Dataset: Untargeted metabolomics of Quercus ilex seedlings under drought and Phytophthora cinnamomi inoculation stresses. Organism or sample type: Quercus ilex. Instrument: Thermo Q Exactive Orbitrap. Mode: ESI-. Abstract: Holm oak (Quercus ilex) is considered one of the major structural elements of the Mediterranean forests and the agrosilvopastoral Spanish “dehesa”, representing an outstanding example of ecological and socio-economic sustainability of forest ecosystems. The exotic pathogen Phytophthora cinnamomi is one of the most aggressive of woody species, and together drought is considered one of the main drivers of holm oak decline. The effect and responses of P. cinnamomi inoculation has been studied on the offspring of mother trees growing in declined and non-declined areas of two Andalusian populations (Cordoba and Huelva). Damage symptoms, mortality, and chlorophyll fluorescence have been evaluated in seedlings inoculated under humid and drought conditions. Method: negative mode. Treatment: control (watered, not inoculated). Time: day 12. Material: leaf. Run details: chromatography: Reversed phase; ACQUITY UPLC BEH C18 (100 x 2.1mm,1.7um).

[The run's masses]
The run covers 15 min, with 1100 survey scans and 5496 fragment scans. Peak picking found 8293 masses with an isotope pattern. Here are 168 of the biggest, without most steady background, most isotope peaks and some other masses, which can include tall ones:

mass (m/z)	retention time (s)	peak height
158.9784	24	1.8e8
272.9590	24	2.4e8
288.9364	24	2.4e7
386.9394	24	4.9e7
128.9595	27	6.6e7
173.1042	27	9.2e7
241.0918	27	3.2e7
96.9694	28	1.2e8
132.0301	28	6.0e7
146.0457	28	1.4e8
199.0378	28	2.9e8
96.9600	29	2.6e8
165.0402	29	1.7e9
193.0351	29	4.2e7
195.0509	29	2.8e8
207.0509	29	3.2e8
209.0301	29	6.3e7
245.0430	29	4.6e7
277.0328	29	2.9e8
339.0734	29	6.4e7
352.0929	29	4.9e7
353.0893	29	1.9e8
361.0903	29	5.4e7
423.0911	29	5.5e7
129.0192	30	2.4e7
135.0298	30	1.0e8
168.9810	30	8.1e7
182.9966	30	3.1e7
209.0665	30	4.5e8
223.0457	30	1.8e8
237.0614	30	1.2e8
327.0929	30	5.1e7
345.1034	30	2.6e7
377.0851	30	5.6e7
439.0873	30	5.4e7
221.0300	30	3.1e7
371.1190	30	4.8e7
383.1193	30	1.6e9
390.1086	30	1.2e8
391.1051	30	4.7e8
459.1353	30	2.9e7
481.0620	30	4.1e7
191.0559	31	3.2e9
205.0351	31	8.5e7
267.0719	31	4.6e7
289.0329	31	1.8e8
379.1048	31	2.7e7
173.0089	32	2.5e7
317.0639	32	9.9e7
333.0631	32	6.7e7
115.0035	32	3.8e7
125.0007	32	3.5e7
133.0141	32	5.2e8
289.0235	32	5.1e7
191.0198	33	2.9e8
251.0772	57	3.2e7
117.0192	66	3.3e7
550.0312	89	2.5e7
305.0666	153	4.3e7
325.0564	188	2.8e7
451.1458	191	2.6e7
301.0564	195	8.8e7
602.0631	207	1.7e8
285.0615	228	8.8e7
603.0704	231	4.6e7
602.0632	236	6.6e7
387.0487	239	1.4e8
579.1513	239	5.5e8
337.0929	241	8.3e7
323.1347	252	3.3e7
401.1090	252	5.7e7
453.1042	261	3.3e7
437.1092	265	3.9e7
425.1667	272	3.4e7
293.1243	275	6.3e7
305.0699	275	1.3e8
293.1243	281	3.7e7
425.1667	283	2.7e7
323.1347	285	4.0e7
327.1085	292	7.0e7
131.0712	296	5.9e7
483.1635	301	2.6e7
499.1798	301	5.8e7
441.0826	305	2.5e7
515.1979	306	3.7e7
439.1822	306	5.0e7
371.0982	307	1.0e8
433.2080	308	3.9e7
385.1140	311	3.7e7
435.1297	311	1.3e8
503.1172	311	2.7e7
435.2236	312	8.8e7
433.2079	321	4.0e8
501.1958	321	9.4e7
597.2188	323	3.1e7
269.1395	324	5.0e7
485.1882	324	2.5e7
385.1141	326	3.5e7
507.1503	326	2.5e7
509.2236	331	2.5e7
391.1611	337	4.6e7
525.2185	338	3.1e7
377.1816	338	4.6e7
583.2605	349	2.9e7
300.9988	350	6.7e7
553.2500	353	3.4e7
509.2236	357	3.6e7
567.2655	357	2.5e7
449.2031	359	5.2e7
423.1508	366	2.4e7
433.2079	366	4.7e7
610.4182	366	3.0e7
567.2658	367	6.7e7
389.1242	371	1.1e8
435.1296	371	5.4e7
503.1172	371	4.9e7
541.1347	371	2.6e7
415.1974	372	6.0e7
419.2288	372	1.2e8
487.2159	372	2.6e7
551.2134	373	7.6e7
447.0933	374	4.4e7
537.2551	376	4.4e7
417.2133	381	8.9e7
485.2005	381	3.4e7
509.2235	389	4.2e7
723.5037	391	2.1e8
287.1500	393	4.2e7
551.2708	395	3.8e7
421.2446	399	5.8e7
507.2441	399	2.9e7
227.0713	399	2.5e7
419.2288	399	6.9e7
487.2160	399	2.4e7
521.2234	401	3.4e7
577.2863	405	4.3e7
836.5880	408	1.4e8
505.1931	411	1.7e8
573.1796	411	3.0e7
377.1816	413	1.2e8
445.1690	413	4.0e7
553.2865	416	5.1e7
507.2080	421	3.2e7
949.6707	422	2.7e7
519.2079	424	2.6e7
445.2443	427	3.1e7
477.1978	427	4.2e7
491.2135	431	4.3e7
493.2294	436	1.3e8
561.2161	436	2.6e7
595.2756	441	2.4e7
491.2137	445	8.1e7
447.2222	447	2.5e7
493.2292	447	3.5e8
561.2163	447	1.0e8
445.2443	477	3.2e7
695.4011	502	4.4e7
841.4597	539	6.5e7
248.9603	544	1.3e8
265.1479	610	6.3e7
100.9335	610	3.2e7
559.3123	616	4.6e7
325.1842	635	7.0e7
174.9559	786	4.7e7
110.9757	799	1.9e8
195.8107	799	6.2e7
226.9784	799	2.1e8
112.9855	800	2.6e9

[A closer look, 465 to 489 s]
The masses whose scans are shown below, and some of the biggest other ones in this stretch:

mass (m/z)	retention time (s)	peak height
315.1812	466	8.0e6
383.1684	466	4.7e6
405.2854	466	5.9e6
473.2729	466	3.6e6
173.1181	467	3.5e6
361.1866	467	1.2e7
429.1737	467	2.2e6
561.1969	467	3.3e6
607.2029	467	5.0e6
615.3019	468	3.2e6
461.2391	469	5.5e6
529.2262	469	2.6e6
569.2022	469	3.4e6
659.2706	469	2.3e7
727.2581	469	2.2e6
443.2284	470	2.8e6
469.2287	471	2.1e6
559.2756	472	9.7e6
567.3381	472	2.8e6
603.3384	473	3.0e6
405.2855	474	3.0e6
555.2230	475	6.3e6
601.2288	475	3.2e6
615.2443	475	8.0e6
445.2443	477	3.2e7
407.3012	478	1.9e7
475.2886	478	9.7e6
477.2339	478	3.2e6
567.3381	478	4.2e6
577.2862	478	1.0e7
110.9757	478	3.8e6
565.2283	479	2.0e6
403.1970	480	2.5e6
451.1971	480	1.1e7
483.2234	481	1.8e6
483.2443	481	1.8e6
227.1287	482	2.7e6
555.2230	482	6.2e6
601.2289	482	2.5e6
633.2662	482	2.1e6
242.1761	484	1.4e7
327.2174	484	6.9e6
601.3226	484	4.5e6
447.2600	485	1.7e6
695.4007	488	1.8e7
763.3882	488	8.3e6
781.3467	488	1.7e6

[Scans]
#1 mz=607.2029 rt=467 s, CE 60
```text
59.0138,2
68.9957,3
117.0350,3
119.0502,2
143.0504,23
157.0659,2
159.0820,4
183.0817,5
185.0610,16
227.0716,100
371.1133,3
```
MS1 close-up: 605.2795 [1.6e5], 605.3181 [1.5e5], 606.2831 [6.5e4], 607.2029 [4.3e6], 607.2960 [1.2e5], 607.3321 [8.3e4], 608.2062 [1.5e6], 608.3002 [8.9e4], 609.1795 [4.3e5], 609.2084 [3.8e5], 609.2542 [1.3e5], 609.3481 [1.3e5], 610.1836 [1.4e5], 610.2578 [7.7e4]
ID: Tentative composition C29H35O14-.
Assigned peaks: 227.0716: C14H11O3- | 185.0610: C12H9O2- | 183.0817: C13H11O- | 143.0504: C10H7O-

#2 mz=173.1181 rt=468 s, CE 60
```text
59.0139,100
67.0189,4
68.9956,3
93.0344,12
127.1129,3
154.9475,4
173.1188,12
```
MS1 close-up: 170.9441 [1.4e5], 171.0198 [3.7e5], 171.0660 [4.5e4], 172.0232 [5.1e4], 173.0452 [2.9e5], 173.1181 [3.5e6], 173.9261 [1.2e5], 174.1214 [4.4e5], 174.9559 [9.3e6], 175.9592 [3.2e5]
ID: Tentative composition C9H17O3-.
Assigned peaks: 173.1188: C9H17O3- (precursor) | 93.0344: C6H5O- | 67.0189: C4H3O- | 59.0139: C2H3O2-

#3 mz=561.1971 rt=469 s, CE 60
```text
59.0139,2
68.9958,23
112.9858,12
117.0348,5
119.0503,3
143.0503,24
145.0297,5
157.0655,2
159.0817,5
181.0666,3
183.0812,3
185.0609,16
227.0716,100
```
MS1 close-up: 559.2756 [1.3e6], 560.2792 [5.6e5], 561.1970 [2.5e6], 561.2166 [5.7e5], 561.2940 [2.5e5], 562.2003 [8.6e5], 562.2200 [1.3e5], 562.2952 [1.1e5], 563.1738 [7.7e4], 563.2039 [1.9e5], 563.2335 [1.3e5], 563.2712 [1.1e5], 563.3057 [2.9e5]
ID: Tentative composition C28H33O12-.
Assigned peaks: 227.0716: C14H11O3- | 185.0609: C12H9O2- | 159.0817: C11H11O- | 145.0297: C9H5O2- | 143.0503: C10H7O- | 117.0348: C8H5O-

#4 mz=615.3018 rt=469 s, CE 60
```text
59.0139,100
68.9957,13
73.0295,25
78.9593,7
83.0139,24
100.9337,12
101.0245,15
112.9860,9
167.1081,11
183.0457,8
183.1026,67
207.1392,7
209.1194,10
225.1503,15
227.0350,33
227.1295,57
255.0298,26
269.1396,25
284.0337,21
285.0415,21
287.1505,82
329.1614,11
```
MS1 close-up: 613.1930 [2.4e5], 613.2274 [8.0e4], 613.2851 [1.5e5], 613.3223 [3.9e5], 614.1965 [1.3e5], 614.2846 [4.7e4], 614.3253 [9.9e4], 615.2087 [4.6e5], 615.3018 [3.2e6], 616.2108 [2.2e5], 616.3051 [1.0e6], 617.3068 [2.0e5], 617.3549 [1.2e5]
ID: Tentative composition C30H47O13-.
Assigned peaks: 329.1614: C16H25O7- | 287.1505: C14H23O6- | 285.0415: C15H9O6- | 284.0337: C15H8O6-• | 269.1396: C14H21O5- | 227.1295: C12H19O4- | 227.0350: C13H7O4- | 225.1503: C13H21O3- | 209.1194: C12H17O3- | 207.1392: C13H19O2- | 183.1026: C10H15O3- | 183.0457: C12H7O2- | 167.1081: C10H15O2- | 101.0245: C4H5O3- | 83.0139: C4H3O2- | 73.0295: C3H5O2- | 59.0139: C2H3O2-

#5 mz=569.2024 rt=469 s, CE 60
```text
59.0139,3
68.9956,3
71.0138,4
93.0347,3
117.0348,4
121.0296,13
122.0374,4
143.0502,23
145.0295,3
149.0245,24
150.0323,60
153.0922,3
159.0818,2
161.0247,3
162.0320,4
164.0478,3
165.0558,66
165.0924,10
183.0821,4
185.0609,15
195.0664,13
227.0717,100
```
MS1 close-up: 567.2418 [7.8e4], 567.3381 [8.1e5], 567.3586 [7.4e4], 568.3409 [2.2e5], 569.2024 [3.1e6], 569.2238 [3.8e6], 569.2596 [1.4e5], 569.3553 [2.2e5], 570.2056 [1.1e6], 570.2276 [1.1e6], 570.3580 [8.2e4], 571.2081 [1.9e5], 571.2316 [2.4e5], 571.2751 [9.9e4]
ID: Tentative composition C30H33O11-. The spectrum may be mixed.
Assigned peaks: 227.0717: C14H11O3- | 195.0664: C10H11O4- | 185.0609: C12H9O2- | 183.0821: C13H11O- | 165.0924: C10H13O2- | 165.0558: C9H9O3- | 150.0323: C8H6O3-• | 149.0245: C8H5O3- | 143.0502: C10H7O- | 121.0296: C7H5O2-

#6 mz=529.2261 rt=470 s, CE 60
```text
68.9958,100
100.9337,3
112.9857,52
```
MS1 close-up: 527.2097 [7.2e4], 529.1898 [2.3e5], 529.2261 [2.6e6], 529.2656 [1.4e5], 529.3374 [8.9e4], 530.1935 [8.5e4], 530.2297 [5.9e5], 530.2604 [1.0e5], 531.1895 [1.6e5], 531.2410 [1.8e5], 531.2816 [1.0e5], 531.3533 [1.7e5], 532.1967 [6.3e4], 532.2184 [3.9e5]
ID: Tentative composition C23H38NaO12-. Another ion of the same compound would help confirm this.
Assigned peaks: 112.9857: C2H2NaO4- | 68.9958: CH2NaO2-

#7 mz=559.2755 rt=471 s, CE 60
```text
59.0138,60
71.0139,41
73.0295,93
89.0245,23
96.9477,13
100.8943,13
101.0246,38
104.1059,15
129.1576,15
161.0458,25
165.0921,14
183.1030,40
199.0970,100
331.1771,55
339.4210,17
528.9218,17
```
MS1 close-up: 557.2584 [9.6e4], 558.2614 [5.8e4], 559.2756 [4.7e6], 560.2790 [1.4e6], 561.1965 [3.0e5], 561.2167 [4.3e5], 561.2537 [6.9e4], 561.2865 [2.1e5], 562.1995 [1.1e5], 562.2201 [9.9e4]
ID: Composition C27H43O12-; not identified further.
Assigned peaks: 331.1771: C16H27O7- | 199.0970: C10H15O4- | 183.1030: C10H15O3- | 165.0921: C10H13O2- | 161.0458: C6H9O5- | 101.0246: C4H5O3- | 89.0245: C3H5O3- | 73.0295: C3H5O2- | 71.0139: C3H3O2- | 59.0138: C2H3O2-

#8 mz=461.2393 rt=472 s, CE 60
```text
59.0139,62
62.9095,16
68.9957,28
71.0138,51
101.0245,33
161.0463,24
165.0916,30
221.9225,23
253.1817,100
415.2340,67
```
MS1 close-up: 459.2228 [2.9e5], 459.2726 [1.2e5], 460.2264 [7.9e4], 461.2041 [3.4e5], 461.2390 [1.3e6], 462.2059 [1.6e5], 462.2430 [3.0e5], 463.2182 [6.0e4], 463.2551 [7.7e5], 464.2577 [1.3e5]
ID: Composition C22H37O10-; not identified further. Likely class: Prenol lipids.
Assigned peaks: 415.2340: C21H35O8- | 253.1817: C15H25O3- | 165.0916: C10H13O2- | 161.0463: C6H9O5- | 101.0245: C4H5O3- | 71.0138: C3H3O2- | 59.0139: C2H3O2-

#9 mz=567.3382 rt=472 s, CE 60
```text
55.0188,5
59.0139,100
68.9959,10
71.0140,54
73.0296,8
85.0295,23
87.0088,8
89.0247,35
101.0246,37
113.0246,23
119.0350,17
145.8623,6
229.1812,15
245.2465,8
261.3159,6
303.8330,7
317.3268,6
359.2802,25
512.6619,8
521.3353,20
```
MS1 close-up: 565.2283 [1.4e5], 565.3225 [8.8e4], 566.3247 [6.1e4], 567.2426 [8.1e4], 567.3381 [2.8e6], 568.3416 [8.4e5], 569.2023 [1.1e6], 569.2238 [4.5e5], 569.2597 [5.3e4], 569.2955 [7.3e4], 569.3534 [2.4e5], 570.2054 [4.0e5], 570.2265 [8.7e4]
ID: Composition C27H51O12-; not identified further.
Assigned peaks: 359.2802: C20H39O5- | 229.1812: C13H25O3- | 119.0350: C4H7O4- | 113.0246: C5H5O3- | 101.0246: C4H5O3- | 89.0247: C3H5O3- | 87.0088: C3H3O3- | 85.0295: C4H5O2- | 73.0296: C3H5O2- | 71.0140: C3H3O2- | 59.0139: C2H3O2- | 55.0188: C3H3O-

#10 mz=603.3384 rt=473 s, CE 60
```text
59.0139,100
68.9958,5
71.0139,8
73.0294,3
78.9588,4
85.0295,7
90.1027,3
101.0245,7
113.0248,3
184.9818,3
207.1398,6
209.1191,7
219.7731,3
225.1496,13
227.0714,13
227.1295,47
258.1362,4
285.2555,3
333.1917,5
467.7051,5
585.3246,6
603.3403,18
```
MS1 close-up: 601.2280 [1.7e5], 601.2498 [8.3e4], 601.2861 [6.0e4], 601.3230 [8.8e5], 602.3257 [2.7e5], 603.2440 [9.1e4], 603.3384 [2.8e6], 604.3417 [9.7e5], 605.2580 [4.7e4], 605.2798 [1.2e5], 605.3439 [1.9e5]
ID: Tentative composition C30H51O12-.
Assigned peaks: 603.3403: C30H51O12- (precursor) | 333.1917: C16H29O7- | 227.1295: C12H19O4- | 227.0714: C14H11O3- | 225.1496: C13H21O3- | 209.1191: C12H17O3- | 207.1398: C13H19O2- | 101.0245: C4H5O3- | 85.0295: C4H5O2- | 71.0139: C3H3O2- | 59.0139: C2H3O2-

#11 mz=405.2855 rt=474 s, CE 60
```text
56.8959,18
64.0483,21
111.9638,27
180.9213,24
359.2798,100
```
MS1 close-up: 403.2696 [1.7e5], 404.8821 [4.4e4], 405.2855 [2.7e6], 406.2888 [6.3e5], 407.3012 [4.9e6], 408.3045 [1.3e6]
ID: Composition C21H41O7-; not identified further.
Assigned peaks: 359.2798: C20H39O5-

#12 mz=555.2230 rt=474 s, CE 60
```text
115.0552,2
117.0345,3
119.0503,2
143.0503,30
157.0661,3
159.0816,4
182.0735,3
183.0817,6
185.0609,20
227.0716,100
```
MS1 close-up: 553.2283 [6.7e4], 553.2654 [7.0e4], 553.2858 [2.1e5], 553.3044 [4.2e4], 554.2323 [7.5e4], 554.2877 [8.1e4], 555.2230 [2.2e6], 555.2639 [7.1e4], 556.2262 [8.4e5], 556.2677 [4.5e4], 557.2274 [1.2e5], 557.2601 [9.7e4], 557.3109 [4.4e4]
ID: Tentative composition C30H35O10-.
Assigned peaks: 227.0716: C14H11O3- | 185.0609: C12H9O2- | 183.0817: C13H11O- | 143.0503: C10H7O-

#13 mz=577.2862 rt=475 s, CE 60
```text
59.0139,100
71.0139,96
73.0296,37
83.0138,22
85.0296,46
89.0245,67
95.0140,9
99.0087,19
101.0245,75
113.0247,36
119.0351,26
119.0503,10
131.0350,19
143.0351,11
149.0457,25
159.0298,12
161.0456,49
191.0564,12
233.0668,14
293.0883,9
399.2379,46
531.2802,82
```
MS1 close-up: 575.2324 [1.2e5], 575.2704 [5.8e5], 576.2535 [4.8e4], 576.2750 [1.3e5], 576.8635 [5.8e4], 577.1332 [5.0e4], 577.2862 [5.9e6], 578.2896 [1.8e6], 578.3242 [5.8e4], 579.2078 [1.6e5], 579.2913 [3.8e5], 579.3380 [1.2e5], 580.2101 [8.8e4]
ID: Level 3: related to the [M+HCOO]- ion of a known compound, CC12CCC(C(OC3OC(COC4OCC(O)(CO)C4O)C(O)C(O)C3O)C1)C(C)(C)O2, with +C5H8 (+68.0626 Da). Formula C26H44O11, [M+HCOO]-.
Assigned peaks: 531.2802: C26H43O11- | 293.0883: C11H17O9- | 233.0668: C9H13O7- | 191.0564: C7H11O6- | 161.0456: C6H9O5- | 159.0298: C6H7O5- | 149.0457: C5H9O5- | 143.0351: C6H7O4- | 131.0350: C5H7O4- | 119.0351: C4H7O4- | 113.0247: C5H5O3- | 101.0245: C4H5O3- | 99.0087: C4H3O3- | 95.0140: C5H3O2- | 89.0245: C3H5O3- | 85.0296: C4H5O2- | 83.0138: C4H3O2- | 73.0296: C3H5O2- | 71.0139: C3H3O2- | 59.0139: C2H3O2-

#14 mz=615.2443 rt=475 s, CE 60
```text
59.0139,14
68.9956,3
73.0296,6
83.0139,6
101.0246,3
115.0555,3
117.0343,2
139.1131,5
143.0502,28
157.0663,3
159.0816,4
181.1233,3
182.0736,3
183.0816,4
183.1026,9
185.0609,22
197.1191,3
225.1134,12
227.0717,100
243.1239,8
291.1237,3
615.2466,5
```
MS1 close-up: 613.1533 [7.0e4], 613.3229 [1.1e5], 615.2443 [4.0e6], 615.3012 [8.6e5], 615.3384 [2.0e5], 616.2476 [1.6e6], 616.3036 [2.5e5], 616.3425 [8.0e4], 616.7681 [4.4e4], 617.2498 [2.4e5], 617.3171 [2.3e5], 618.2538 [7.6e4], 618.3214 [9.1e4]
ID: Tentative composition C32H39O12-.
Assigned peaks: 615.2466: C32H39O12- (precursor) | 243.1239: C12H19O5- | 227.0717: C14H11O3- | 225.1134: C12H17O4- | 185.0609: C12H9O2- | 183.1026: C10H15O3- | 143.0502: C10H7O- | 139.1131: C9H15O- | 83.0139: C4H3O2- | 73.0296: C3H5O2- | 59.0139: C2H3O2-

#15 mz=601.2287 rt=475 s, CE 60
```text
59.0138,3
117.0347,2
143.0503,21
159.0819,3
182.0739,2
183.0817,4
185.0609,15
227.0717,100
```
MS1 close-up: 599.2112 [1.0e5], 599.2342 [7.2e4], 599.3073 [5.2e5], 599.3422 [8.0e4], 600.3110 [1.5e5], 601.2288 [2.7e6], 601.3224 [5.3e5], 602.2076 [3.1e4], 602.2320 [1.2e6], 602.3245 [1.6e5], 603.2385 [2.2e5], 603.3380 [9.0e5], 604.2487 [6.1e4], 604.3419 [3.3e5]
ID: Comes out with scan 14, and together they fit one molecule, C30H36O10, as [M+CH3COO]- there and [M+HCOO]- here. That would make the ion C31H37O12-.
Assigned peaks: 227.0717: C14H11O3- | 185.0609: C12H9O2- | 183.0817: C13H11O- | 143.0503: C10H7O-

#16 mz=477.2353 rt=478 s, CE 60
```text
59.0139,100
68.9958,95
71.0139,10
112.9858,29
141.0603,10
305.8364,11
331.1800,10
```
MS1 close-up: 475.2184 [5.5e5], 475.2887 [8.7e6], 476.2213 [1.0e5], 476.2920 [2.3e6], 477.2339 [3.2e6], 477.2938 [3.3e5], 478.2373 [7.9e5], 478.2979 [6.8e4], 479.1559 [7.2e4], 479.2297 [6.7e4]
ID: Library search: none. No formula scored well. Small ions: 71.0139 C3H3O2-, 59.0139 C2H3O2-.

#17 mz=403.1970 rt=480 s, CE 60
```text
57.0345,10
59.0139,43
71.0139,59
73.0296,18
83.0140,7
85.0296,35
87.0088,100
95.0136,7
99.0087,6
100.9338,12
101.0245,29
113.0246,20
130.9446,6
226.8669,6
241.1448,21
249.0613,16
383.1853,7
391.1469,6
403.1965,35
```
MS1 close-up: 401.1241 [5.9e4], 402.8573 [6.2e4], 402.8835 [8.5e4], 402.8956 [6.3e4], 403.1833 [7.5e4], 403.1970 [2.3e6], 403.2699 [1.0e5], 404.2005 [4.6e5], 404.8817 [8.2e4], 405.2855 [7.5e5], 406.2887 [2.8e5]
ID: Level 3: related to the [M-H]- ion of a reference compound, CC(O)C=CC1C(C)C(OC2OC(CO)C(O)C(O)C2O)C(O)CC1(C)C, with +O -H2 (+13.9793 Da). So [M-H]- of C19H32O9. The link is tentative.
Assigned peaks: 403.1965: C19H31O9- (precursor) | 241.1448: C13H21O4- | 113.0246: C5H5O3- | 101.0245: C4H5O3- | 99.0087: C4H3O3- | 95.0136: C5H3O2- | 87.0088: C3H3O3- | 85.0296: C4H5O2- | 83.0140: C4H3O2- | 73.0296: C3H5O2- | 71.0139: C3H3O2- | 59.0139: C2H3O2- | 57.0345: C3H5O-

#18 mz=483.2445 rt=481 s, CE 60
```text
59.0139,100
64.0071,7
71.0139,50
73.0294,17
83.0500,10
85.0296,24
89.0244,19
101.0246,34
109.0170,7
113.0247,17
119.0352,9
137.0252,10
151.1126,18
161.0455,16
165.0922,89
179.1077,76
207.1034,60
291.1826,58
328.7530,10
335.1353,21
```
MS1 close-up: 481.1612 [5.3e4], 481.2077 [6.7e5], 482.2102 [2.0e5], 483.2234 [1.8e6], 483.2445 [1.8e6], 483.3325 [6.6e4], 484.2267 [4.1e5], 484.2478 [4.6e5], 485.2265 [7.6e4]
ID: Tentative composition C21H39O12-. The spectrum may be mixed.
Assigned peaks: 335.1353: C14H23O9- | 207.1034: C12H15O3- | 179.1077: C11H15O2- | 165.0922: C10H13O2- | 161.0455: C6H9O5- | 151.1126: C10H15O- | 137.0252: C7H5O3- | 119.0352: C4H7O4- | 113.0247: C5H5O3- | 101.0246: C4H5O3- | 89.0244: C3H5O3- | 85.0296: C4H5O2- | 83.0500: C5H7O- | 73.0294: C3H5O2- | 71.0139: C3H3O2- | 59.0139: C2H3O2-

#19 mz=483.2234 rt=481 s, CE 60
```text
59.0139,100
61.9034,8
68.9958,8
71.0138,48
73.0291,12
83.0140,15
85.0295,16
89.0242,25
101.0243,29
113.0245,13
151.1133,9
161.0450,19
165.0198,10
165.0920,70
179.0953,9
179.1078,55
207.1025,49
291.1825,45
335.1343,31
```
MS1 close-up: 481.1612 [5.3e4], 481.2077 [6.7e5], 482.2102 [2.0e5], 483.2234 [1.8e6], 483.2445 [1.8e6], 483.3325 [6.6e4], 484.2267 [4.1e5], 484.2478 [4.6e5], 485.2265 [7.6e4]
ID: Tentative composition C24H35O10-. The spectrum may be mixed.
Assigned peaks: 335.1343: C14H23O9- | 291.1825: C14H27O6- | 207.1025: C12H15O3- | 179.1078: C11H15O2- | 165.0920: C10H13O2- | 165.0198: C8H5O4- | 161.0450: C6H9O5- | 151.1133: C10H15O- | 113.0245: C5H5O3- | 101.0243: C4H5O3- | 89.0242: C3H5O3- | 85.0295: C4H5O2- | 83.0140: C4H3O2- | 73.0291: C3H5O2- | 71.0138: C3H3O2- | 59.0139: C2H3O2-

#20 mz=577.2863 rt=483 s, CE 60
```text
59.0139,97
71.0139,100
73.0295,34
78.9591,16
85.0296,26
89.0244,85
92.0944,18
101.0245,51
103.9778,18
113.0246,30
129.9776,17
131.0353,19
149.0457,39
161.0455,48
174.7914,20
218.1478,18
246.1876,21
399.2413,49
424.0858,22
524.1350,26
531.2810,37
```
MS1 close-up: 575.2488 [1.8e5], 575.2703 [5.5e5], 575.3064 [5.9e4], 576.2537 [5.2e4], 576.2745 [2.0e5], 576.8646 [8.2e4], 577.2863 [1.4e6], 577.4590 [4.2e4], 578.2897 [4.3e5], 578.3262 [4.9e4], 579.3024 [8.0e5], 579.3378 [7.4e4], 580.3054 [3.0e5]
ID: Level 3: related to the [M+HCOO]- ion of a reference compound, CC12CCC(C(OC3OC(COC4OCC(O)(CO)C4O)C(O)C(O)C3O)C1)C(C)(C)O2, with +C5H8 (+68.0626 Da). Likely C26H44O11, observed as [M+HCOO]-. The link is tentative.
Assigned peaks: 531.2810: C26H43O11- | 161.0455: C6H9O5- | 149.0457: C5H9O5- | 131.0353: C5H7O4- | 113.0246: C5H5O3- | 101.0245: C4H5O3- | 89.0244: C3H5O3- | 85.0296: C4H5O2- | 73.0295: C3H5O2- | 71.0139: C3H3O2- | 59.0139: C2H3O2-

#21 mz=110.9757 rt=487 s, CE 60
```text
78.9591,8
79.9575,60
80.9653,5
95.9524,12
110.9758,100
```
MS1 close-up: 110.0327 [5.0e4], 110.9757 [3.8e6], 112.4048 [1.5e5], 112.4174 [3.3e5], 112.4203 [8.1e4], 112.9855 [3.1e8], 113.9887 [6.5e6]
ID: Likely Methyl bisulfate, COS(=O)(=O)O (CH4O4S, [M-H]-).
Assigned peaks: 110.9758: CH3O4S- (precursor) | 80.9653: HO3S-
Possible structures for CH4O4S [M-H]- (probability): Methyl bisulfate, COS(=O)(=O)O: 0.81 | none of these: 0.19

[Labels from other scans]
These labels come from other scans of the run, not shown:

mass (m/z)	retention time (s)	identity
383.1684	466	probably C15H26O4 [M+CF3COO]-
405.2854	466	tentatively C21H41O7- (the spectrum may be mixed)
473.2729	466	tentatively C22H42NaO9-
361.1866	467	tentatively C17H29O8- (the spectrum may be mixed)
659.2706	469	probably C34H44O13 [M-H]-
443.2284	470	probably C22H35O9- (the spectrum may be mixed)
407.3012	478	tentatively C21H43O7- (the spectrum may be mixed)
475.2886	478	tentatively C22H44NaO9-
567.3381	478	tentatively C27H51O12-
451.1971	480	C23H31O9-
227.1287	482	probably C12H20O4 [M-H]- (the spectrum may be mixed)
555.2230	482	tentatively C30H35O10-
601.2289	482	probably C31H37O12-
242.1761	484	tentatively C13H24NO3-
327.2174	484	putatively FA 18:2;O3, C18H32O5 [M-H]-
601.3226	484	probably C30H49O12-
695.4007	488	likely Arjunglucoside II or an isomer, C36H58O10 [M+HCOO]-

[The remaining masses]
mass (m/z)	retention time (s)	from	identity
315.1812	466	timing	probably [M+HCOO]- of the molecule that gives 383.1684 (C15H26O4)
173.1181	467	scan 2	tentatively C9H17O3-
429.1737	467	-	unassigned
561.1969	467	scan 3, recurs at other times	tentatively C28H33O12- (perhaps background, or a peak's tail)
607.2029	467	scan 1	tentatively C29H35O14-
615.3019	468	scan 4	tentatively C30H47O13-
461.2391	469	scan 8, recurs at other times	C22H37O10- (perhaps background, or a peak's tail)
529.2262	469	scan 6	tentatively C23H38NaO12-
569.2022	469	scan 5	tentatively C30H33O11- (the spectrum may be mixed)
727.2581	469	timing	probably [M-H+HCOONa]- of the molecule that gives 659.2706 (C34H44O13)
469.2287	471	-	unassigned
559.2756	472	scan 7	C27H43O12-
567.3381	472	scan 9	C27H51O12-
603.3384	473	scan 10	tentatively C30H51O12-
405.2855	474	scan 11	C21H41O7-
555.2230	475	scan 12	tentatively C30H35O10-
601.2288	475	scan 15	C31H37O12-
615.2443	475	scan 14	tentatively C32H39O12-
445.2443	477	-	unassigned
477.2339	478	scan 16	unassigned
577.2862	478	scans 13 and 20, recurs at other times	probably C26H44O11 [M+HCOO]- (perhaps background, or a peak's tail)
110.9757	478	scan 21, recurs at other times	likely Methyl bisulfate, CH4O4S [M-H]- (perhaps background, or a peak's tail)
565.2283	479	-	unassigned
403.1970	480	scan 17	probably C19H32O9 [M-H]-
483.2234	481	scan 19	tentatively C24H35O10- (the spectrum may be mixed)
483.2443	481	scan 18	tentatively C21H39O12- (the spectrum may be mixed)
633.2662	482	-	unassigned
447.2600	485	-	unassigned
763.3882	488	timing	probably [M+HCOO+HCOONa]- of the molecule that gives 695.4007 (likely Arjunglucoside II or an isomer)
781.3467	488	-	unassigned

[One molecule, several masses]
- At 466 s, 2 masses probably come from one molecule, C15H26O4: 383.1684 [M+CF3COO]- and 315.1812 [M+HCOO]-.
- At 469 s, 2 masses probably come from one molecule, C34H44O13: 659.2706 [M-H]- and 727.2581 [M-H+HCOONa]-.
- At 488 s, 2 masses probably come from one molecule, likely Arjunglucoside II or an isomer (C36H58O10): 695.4007 [M+HCOO]- and 763.3882 [M+HCOO+HCOONa]-.